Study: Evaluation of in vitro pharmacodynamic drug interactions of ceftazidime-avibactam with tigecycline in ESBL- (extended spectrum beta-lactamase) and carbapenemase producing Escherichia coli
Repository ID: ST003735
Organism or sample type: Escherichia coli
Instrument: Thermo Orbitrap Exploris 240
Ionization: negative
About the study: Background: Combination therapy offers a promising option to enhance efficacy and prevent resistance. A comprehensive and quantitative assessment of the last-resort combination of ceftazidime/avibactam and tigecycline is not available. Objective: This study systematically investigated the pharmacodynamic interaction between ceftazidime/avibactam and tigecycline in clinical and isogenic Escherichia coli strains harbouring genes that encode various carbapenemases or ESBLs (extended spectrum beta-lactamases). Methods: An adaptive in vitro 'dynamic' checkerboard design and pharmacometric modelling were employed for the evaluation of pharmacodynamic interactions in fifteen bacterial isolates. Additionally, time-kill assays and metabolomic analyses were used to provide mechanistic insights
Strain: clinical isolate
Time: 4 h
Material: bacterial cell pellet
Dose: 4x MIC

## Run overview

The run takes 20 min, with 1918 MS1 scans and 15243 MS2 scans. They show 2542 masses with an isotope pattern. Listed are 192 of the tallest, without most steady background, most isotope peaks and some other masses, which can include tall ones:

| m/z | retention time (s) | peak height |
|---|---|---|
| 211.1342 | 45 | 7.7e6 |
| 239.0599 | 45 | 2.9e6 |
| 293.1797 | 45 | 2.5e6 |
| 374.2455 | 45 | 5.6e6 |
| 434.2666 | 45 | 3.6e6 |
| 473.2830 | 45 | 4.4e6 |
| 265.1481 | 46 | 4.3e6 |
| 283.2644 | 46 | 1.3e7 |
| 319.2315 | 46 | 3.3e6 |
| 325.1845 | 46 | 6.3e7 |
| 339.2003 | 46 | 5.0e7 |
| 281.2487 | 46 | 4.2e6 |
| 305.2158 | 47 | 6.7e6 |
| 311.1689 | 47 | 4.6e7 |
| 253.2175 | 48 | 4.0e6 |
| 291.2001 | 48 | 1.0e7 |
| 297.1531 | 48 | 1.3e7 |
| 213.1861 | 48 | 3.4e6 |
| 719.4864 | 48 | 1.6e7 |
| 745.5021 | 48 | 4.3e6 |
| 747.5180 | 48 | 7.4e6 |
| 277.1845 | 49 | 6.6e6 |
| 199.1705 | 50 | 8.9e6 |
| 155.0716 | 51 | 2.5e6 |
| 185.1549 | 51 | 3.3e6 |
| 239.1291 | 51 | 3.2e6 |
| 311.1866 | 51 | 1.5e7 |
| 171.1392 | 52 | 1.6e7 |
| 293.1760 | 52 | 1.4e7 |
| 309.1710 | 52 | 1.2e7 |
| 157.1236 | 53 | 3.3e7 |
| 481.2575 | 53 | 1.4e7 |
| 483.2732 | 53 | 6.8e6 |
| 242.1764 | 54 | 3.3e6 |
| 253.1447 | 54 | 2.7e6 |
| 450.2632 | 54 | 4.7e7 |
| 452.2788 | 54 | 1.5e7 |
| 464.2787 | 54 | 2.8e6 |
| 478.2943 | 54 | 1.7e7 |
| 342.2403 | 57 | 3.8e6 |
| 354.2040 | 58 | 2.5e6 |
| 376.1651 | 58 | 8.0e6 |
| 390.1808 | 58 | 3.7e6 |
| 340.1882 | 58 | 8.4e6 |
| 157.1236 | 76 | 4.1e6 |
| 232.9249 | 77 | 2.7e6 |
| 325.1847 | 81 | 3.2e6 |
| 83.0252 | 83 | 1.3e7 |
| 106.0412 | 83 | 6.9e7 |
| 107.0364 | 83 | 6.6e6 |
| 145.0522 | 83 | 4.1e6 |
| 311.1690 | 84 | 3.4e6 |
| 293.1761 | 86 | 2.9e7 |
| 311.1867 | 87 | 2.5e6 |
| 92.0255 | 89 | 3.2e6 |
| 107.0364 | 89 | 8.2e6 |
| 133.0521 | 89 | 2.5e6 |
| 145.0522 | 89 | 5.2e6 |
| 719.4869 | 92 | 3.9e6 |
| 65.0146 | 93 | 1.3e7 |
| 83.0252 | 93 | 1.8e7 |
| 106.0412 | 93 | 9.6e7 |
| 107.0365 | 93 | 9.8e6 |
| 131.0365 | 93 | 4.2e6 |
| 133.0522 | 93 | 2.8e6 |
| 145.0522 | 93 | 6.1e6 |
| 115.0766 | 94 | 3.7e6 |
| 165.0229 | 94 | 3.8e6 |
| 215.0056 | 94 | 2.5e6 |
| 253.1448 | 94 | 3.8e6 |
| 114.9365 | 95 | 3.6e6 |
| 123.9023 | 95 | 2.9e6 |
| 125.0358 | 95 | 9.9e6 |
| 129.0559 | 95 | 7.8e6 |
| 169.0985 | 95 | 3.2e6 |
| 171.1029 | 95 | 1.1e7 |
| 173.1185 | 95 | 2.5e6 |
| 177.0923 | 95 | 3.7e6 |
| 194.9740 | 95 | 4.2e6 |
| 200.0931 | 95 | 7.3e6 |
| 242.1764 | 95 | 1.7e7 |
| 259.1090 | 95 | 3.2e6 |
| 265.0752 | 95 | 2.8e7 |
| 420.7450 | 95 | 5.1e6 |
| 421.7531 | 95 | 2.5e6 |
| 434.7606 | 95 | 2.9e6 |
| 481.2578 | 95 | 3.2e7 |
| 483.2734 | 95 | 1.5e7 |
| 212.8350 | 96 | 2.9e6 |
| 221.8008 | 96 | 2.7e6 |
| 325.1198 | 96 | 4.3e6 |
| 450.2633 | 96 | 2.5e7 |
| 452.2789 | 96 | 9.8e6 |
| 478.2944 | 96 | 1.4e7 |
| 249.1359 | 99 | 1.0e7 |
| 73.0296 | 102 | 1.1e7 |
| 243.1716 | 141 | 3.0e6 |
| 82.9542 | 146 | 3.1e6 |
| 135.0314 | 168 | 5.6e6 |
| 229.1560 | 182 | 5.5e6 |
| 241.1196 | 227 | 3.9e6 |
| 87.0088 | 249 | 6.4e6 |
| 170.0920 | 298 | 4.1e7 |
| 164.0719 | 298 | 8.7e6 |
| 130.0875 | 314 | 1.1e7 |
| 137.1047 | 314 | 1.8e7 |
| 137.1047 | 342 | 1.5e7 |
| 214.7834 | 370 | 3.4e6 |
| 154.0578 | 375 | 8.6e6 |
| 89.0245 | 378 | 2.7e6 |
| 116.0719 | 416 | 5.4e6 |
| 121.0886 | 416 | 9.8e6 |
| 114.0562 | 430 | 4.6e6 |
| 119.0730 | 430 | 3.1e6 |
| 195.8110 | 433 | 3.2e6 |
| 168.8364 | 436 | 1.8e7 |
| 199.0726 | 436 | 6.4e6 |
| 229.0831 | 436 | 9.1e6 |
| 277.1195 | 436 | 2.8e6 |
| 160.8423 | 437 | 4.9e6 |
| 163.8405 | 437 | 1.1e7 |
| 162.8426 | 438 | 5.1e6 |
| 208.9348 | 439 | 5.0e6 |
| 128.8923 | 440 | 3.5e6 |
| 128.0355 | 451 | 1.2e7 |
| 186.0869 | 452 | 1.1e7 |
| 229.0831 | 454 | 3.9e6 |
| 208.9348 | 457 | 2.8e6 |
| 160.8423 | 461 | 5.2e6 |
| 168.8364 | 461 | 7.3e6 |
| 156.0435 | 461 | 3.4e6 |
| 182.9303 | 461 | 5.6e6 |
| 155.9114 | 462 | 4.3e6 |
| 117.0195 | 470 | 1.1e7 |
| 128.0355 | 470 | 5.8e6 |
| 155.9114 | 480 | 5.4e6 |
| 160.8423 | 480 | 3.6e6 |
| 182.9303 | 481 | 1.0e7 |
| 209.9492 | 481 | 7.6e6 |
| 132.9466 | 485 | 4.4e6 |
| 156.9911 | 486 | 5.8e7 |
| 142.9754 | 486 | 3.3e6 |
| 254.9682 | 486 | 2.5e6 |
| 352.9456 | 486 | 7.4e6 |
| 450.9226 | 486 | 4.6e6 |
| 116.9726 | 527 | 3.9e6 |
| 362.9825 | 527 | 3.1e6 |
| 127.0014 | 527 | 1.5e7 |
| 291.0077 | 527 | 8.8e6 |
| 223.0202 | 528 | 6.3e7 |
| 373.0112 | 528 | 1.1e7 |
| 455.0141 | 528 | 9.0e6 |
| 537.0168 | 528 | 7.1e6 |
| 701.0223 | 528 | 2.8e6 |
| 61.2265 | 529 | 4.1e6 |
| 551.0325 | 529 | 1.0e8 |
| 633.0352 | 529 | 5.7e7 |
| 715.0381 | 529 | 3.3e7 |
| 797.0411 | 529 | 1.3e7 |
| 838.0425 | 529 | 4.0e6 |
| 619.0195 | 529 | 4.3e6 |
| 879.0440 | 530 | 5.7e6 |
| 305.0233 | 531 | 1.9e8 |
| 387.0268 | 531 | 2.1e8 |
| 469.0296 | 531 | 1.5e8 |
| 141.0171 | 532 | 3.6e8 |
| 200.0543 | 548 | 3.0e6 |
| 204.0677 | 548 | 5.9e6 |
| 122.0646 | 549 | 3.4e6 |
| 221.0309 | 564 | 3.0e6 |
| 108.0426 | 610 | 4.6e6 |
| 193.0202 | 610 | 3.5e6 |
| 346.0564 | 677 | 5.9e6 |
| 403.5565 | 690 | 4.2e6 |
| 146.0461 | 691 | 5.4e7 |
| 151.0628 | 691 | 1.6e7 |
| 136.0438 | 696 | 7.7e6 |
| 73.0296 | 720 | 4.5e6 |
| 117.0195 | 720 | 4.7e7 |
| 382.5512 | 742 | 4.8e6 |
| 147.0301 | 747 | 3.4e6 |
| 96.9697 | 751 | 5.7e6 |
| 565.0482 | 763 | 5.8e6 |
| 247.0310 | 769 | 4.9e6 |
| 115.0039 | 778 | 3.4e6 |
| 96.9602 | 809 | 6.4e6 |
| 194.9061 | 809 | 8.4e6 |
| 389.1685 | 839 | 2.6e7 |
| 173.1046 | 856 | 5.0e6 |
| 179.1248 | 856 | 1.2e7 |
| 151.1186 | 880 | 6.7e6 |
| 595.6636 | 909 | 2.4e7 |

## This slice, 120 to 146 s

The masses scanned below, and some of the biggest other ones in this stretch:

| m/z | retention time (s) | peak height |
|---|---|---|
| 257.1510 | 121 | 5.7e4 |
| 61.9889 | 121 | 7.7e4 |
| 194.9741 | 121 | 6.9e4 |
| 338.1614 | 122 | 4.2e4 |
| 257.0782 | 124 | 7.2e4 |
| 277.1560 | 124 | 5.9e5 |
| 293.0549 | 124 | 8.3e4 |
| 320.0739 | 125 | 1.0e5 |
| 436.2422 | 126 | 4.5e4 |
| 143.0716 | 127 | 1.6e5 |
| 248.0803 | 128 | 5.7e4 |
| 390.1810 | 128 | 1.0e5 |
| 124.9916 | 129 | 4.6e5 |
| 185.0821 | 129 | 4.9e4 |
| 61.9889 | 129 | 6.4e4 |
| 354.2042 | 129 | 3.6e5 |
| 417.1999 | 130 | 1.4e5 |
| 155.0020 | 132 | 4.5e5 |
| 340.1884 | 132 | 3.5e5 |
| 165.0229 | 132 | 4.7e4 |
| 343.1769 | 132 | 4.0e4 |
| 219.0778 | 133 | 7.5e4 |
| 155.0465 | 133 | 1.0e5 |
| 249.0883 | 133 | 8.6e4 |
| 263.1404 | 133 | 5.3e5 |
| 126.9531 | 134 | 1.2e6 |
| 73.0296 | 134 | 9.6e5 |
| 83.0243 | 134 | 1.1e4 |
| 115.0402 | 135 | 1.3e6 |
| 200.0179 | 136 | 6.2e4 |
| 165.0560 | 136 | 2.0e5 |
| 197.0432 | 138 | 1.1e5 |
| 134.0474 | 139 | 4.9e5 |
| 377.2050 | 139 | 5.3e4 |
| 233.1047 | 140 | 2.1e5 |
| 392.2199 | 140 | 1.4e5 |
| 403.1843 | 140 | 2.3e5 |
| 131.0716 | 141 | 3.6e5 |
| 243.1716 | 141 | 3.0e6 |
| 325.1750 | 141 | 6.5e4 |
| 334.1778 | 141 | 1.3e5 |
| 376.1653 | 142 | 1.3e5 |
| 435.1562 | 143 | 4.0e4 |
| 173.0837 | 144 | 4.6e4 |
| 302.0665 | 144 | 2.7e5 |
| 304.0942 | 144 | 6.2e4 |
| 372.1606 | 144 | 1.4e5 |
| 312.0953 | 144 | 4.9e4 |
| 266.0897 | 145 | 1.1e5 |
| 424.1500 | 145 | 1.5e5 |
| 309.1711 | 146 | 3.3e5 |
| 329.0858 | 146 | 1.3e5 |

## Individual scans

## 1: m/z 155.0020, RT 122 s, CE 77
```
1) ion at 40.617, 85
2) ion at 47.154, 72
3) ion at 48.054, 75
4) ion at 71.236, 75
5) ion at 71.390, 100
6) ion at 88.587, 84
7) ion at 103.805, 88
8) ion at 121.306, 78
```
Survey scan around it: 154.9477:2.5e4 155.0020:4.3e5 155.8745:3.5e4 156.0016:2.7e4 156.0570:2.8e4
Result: Best ion formula, uncertain: C3H7O5S-. This scan alone may not settle the call. Much of the strong signal is not assigned to this ion.

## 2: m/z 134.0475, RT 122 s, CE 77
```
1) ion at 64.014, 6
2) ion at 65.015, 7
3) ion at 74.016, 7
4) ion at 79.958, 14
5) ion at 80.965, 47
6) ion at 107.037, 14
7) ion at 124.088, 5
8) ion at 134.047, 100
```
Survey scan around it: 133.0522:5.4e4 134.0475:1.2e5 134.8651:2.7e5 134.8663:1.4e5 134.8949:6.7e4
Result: Composition C5H4N5-; not identified further. The spectrum may be mixed.

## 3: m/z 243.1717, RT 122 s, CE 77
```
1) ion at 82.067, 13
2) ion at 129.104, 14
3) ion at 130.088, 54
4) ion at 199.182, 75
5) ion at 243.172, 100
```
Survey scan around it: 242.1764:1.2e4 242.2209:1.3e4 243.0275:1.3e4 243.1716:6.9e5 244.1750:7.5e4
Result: Likely formula C12H24N2O3 ([M-H]-, ion C12H23N2O3-). Confidence 1.00. Class: Carboxylic acids and derivatives.
Peaks:
- m/z 243.172 C12H23N2O3- (precursor)
- m/z 199.182 C11H23N2O- loss of CO2
- m/z 130.088 C6H12NO2- loss of C6H11NO
- m/z 129.104 C6H13N2O- loss of C6H10O2
- m/z 82.067 C5H8N- loss of C7H15NO3

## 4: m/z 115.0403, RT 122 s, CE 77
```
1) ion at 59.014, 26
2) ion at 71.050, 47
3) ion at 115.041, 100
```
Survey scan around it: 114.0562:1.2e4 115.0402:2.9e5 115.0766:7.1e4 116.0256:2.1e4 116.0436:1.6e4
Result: Composition C5H7O3-; not identified further. May be an in-source fragment. Confidence 0.98.
Peaks:
- m/z 115.041 C5H7O3- (precursor)
- m/z 71.050 C4H7O- loss of CO2
- m/z 59.014 C2H3O2- loss of C3H4O

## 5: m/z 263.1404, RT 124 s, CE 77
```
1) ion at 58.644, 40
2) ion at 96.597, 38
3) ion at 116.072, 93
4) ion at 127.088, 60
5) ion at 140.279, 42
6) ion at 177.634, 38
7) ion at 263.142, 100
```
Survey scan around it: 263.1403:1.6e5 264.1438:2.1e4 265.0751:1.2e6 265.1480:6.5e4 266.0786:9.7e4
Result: Likely formula C14H20N2O3 ([M-H]-, ion C14H19N2O3-).

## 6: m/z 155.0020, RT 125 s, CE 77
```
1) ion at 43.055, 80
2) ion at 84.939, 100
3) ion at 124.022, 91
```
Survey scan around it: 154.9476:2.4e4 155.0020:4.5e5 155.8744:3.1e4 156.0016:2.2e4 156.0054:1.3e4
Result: Best ion formula, uncertain: C3H7O5S-. This scan alone may not settle the call.

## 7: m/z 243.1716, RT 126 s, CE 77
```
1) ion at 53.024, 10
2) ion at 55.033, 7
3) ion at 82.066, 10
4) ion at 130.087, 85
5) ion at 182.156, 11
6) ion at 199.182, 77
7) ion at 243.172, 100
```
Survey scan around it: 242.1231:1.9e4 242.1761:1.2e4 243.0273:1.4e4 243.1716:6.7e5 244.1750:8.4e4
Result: Likely formula C12H24N2O3 ([M-H]-, ion C12H23N2O3-). Confidence 0.99.
Peaks:
- m/z 243.172 C12H23N2O3- (precursor)
- m/z 199.182 C11H23N2O- loss of CO2
- m/z 182.156 C11H20NO- loss of CH3NO2
- m/z 130.087 C6H12NO2- loss of C6H11NO
- m/z 82.066 C5H8N- loss of C7H15NO3

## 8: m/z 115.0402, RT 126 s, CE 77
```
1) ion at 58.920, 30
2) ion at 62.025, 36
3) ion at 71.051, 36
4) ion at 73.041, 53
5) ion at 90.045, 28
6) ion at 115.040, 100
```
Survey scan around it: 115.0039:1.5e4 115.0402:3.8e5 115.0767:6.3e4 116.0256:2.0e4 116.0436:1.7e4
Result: Composition C5H7O3-; not identified further. May be an in-source fragment.

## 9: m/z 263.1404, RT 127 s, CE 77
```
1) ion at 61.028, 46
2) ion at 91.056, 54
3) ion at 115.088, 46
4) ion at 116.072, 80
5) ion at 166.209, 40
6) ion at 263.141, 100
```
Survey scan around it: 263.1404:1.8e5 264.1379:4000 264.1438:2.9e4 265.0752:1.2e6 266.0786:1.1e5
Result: Best ion formula, uncertain: C14H19N2O3-. Confidence 0.89.
Structure candidates for C14H20N2O3 [M-H]-, most likely first:
- 40% Phenylalanylvaline, CC(C)C(NC(=O)C(N)Cc1ccccc1)C(=O)O
- 5% 2-[(3-amino-2-phenylpropanoyl)amino]-3-methylbutanoic acid, CC(C)C(NC(=O)C(CN)c1ccccc1)C(=O)O
- 4% Valylphenylalanine, CC(C)C(N)C(=O)NC(Cc1ccccc1)C(=O)O
- 51% none of these
Peaks:
- m/z 263.141 C14H19N2O3- (precursor)
- m/z 116.072 C5H10NO2- loss of C9H9NO
- m/z 115.088 C5H11N2O- loss of C9H8O2
- m/z 91.056 C7H7- loss of C7H12N2O3

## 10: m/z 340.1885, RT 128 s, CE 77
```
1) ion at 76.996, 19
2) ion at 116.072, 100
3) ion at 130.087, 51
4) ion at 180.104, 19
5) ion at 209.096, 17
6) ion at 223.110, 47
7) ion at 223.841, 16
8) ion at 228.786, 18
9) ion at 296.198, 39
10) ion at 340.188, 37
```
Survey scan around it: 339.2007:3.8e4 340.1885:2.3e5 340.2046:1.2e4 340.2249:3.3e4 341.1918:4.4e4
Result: Composition C16H26N3O5-; not identified further. Confidence 0.99.
Peaks:
- m/z 340.188 C16H26N3O5- (precursor)
- m/z 296.198 C15H26N3O3- loss of CO2
- m/z 223.110 C11H15N2O3- loss of C5H11NO2
- m/z 209.096 C13H11N3-•
- m/z 180.104 C10H14NO2- loss of C6H12N2O3
- m/z 130.087 C6H12NO2-
- m/z 116.072 C5H10NO2-

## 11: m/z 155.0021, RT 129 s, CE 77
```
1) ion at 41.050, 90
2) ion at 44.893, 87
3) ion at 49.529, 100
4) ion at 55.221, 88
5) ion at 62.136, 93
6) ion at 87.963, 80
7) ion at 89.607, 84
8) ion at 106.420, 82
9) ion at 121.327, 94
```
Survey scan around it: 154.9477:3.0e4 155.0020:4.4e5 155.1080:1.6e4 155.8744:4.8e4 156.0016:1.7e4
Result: Best ion formula, uncertain: C3H7O5S-. This scan alone may not settle the call. Much of the strong signal is not assigned to this ion.

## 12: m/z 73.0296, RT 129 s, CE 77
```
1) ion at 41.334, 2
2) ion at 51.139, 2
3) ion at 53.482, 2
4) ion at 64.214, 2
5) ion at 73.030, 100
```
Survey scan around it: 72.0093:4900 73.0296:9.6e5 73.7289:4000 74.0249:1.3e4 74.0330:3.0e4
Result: Composition C3H5O2-; not identified further. This scan alone may not settle the call.

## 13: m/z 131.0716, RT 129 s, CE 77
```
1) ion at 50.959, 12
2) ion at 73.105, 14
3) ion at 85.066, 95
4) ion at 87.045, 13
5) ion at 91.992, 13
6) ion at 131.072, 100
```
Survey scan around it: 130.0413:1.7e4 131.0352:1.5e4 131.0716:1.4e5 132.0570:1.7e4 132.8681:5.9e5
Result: Composition C6H11O3-; not identified further. Confidence 1.00.
Peaks:
- m/z 131.072 C6H11O3- (precursor)
- m/z 87.045 C4H7O2- loss of C2H4O
- m/z 85.066 C5H9O- loss of CH2O2

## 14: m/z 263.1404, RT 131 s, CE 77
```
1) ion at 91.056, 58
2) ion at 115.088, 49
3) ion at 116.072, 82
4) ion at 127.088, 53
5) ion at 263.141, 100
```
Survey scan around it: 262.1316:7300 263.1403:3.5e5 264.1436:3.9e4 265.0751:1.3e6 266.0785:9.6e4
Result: Likely formula C14H20N2O3 ([M-H]-, ion C14H19N2O3-). Confidence 0.99.
Structure candidates for C14H20N2O3 [M-H]-, most likely first:
- 13% Phenylalanylvaline, CC(C)C(NC(=O)C(N)Cc1ccccc1)C(=O)O
- 87% none of these
Peaks:
- m/z 263.141 C14H19N2O3- (precursor)
- m/z 127.088 C6H11N2O- loss of C8H8O2
- m/z 116.072 C5H10NO2- loss of C9H9NO
- m/z 115.088 C5H11N2O- loss of C9H8O2
- m/z 91.056 C7H7- loss of C7H12N2O3

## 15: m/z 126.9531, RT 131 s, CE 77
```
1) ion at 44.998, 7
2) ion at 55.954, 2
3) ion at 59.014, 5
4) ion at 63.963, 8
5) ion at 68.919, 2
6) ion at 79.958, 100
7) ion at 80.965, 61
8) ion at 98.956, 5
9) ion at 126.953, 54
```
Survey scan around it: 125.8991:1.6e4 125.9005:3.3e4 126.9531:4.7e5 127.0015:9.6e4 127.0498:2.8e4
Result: Likely formula CH4O3S2 ([M-H]-, ion CH3O3S2-). Confidence 0.99.
Structure candidates for CH4O3S2 [M-H]-, most likely first:
- 38% sulfanylmethanesulfonic acid, O=S(=O)(O)CS
- 37% sulfosulfanylmethane, CSS(=O)(=O)O
- 25% none of these
Peaks:
- m/z 126.953 CH3O3S2- (precursor)
- m/z 80.965 HO3S- loss of CH2S
- m/z 44.998 CHO2- loss of H2OS2

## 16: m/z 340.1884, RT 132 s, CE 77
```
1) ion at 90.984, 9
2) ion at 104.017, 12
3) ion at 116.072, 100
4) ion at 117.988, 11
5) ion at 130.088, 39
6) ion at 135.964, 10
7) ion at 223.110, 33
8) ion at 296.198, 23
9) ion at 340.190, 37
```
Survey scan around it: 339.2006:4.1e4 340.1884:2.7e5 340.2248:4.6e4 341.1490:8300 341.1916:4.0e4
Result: Composition C16H26N3O5-; not identified further. Confidence 0.99.
Peaks:
- m/z 340.190 C16H26N3O5- (precursor)
- m/z 296.198 C15H26N3O3- loss of CO2
- m/z 223.110 C11H15N2O3- loss of C5H11NO2
- m/z 130.088 C6H12NO2-
- m/z 116.072 C5H10NO2-

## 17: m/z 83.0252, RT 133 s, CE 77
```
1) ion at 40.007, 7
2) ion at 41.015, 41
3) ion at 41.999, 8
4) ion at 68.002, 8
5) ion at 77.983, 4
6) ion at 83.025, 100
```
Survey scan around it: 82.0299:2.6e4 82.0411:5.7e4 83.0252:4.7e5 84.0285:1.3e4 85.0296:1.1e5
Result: Likely formula C3H4N2O ([M-H]-, ion C3H3N2O-). Confidence 0.97.
Structure candidates for C3H4N2O [M-H]-, most likely first:
- 43% N-cyanoacetamide, CC(=O)NC#N
- 57% none of these
Peaks:
- m/z 83.025 C3H3N2O- (precursor)
- m/z 68.002 C2N2O-•
- m/z 41.999 CNO- loss of C2H3N

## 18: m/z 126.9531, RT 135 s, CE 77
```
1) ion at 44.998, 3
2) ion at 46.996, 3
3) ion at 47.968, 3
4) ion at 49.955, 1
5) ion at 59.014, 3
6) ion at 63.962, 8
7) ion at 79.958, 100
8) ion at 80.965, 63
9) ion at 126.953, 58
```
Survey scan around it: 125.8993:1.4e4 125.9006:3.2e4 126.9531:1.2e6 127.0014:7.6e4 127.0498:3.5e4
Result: Likely formula CH4O3S2 ([M-H]-, ion CH3O3S2-). Confidence 0.99.
Structure candidates for CH4O3S2 [M-H]-, most likely first:
- 38% sulfanylmethanesulfonic acid, O=S(=O)(O)CS
- 37% sulfosulfanylmethane, CSS(=O)(=O)O
- 25% none of these
Peaks:
- m/z 126.953 CH3O3S2- (precursor)
- m/z 80.965 HO3S- loss of CH2S

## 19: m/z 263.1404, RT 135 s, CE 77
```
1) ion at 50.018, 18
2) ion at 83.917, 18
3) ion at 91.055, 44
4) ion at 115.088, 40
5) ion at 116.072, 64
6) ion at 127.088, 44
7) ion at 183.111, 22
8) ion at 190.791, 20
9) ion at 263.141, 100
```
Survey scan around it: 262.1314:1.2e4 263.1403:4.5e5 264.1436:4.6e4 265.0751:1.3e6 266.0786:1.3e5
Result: Likely formula C14H20N2O3 ([M-H]-, ion C14H19N2O3-). Confidence 0.96.
Structure candidates for C14H20N2O3 [M-H]-, most likely first:
- 13% Phenylalanylvaline, CC(C)C(NC(=O)C(N)Cc1ccccc1)C(=O)O
- 87% none of these
Peaks:
- m/z 263.141 C14H19N2O3- (precursor)
- m/z 127.088 C6H11N2O- loss of C8H8O2
- m/z 116.072 C5H10NO2- loss of C9H9NO
- m/z 115.088 C5H11N2O- loss of C9H8O2
- m/z 91.055 C7H7- loss of C7H12N2O3

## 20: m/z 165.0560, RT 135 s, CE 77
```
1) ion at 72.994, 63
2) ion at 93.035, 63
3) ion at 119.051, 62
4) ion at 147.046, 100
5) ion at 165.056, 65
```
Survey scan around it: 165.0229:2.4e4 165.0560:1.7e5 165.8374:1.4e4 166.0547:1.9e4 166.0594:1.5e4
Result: Composition C9H9O3-; not identified further. Confidence 1.00.
Peaks:
- m/z 165.056 C9H9O3- (precursor)
- m/z 147.046 C9H7O2- loss of H2O
- m/z 119.051 C8H7O- loss of CH2O2
- m/z 93.035 C6H5O- loss of C3H4O2
- m/z 72.994 C2HO3- loss of C7H8

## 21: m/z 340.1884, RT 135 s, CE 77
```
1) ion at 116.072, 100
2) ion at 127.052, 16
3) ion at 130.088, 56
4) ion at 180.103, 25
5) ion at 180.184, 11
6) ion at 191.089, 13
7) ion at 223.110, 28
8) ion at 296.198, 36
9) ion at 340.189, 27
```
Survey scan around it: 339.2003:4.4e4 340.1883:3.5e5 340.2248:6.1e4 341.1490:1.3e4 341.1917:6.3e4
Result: Likely formula C16H27N3O5 ([M-H]-, ion C16H26N3O5-). Confidence 0.95.
Peaks:
- m/z 340.189 C16H26N3O5- (precursor)
- m/z 296.198 C15H26N3O3- loss of CO2
- m/z 223.110 C11H15N2O3- loss of C5H11NO2
- m/z 180.103 C10H14NO2- loss of C6H12N2O3
- m/z 130.088 C6H12NO2-
- m/z 127.052 C5H7N2O2-
- m/z 116.072 C5H10NO2-

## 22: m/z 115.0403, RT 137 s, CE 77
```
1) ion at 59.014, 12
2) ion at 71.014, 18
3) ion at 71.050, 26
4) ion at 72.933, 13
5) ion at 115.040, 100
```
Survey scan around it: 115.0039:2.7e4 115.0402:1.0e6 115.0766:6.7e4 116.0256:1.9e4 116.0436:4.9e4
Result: Likely formula C5H8O3 ([M-H]-, ion C5H7O3-). Confidence 0.94.
Peaks:
- m/z 115.040 C5H7O3- (precursor)
- m/z 71.050 C4H7O- loss of CO2
- m/z 71.014 C3H3O2- loss of C2H4O
- m/z 59.014 C2H3O2- loss of C3H4O

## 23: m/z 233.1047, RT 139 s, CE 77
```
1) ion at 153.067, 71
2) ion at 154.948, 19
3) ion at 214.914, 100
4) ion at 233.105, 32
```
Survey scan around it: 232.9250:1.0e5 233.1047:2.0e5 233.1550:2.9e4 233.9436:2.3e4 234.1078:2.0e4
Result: Composition C11H13N4O2-; not identified further.

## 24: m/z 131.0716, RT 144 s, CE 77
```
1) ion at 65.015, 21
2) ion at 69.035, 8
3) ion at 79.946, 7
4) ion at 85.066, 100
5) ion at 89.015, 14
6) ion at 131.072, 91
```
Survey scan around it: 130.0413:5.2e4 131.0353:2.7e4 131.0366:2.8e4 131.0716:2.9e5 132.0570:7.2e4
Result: Composition C6H11O3-; not identified further. Confidence 1.00.
Peaks:
- m/z 131.072 C6H11O3- (precursor)
- m/z 85.066 C5H9O- loss of CH2O2
- m/z 69.035 C4H5O- loss of C2H6O2

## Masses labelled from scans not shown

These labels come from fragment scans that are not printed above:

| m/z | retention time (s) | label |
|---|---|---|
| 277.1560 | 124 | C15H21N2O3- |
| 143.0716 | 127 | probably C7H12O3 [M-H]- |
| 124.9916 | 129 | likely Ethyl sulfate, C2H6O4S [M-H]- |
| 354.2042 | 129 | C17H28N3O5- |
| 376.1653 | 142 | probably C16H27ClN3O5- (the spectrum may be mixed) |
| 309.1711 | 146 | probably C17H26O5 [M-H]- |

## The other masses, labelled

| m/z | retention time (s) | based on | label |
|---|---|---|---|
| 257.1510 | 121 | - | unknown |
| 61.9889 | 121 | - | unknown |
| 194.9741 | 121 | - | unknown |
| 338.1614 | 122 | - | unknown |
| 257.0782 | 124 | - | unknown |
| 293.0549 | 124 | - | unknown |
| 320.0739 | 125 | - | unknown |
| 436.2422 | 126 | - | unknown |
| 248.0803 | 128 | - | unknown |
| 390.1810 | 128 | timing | probably [M+Cl]- of the molecule that gives 354.2042 (C17H29N3O5) |
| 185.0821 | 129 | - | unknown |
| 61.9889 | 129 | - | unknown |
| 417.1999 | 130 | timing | probably [M+NO3]- of the molecule that gives 354.2042 (C17H29N3O5) |
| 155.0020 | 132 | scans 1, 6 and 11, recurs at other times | tentatively C3H7O5S- (the spectrum may be mixed) (perhaps background, or a peak's tail) |
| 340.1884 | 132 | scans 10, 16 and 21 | probably C16H27N3O5 [M-H]- |
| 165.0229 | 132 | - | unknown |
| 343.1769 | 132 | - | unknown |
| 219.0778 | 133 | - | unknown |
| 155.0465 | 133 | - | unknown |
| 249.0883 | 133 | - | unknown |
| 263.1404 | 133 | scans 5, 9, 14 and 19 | probably C14H20N2O3 [M-H]- |
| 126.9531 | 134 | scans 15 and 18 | probably CH4O3S2 [M-H]- |
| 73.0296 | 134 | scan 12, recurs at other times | probably C3H5O2- (perhaps background, or a peak's tail) |
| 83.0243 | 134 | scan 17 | probably C3H4N2O [M-H]- |
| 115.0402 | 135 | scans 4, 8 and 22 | probably C5H8O3 [M-H]- |
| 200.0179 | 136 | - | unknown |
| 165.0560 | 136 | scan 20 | C9H9O3- |
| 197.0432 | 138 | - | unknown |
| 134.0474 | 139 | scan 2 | probably C5H4N5- (the spectrum may be mixed) |
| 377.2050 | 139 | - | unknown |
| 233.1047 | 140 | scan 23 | probably C11H13N4O2- |
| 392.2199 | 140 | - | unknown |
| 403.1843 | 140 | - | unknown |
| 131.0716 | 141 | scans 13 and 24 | C6H11O3- |
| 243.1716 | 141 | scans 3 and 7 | probably C12H24N2O3 [M-H]- |
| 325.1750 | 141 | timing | probably [M-H+CH3COONa]- of the molecule that gives 243.1716 (C12H24N2O3) |
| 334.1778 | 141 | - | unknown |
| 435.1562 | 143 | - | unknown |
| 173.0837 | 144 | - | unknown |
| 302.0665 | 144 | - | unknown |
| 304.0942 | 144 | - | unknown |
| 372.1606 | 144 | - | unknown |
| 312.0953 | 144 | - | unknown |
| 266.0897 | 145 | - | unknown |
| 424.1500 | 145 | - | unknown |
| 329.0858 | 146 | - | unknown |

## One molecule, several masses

- At 129 s, 3 masses probably come from one molecule, C17H29N3O5: 354.2042 [M-H]-, 390.1810 [M+Cl]- and 417.1999 [M+NO3]-.
- At 141 s, 2 masses probably come from one molecule, C12H24N2O3: 243.1716 [M-H]- and 325.1750 [M-H+CH3COONa]-.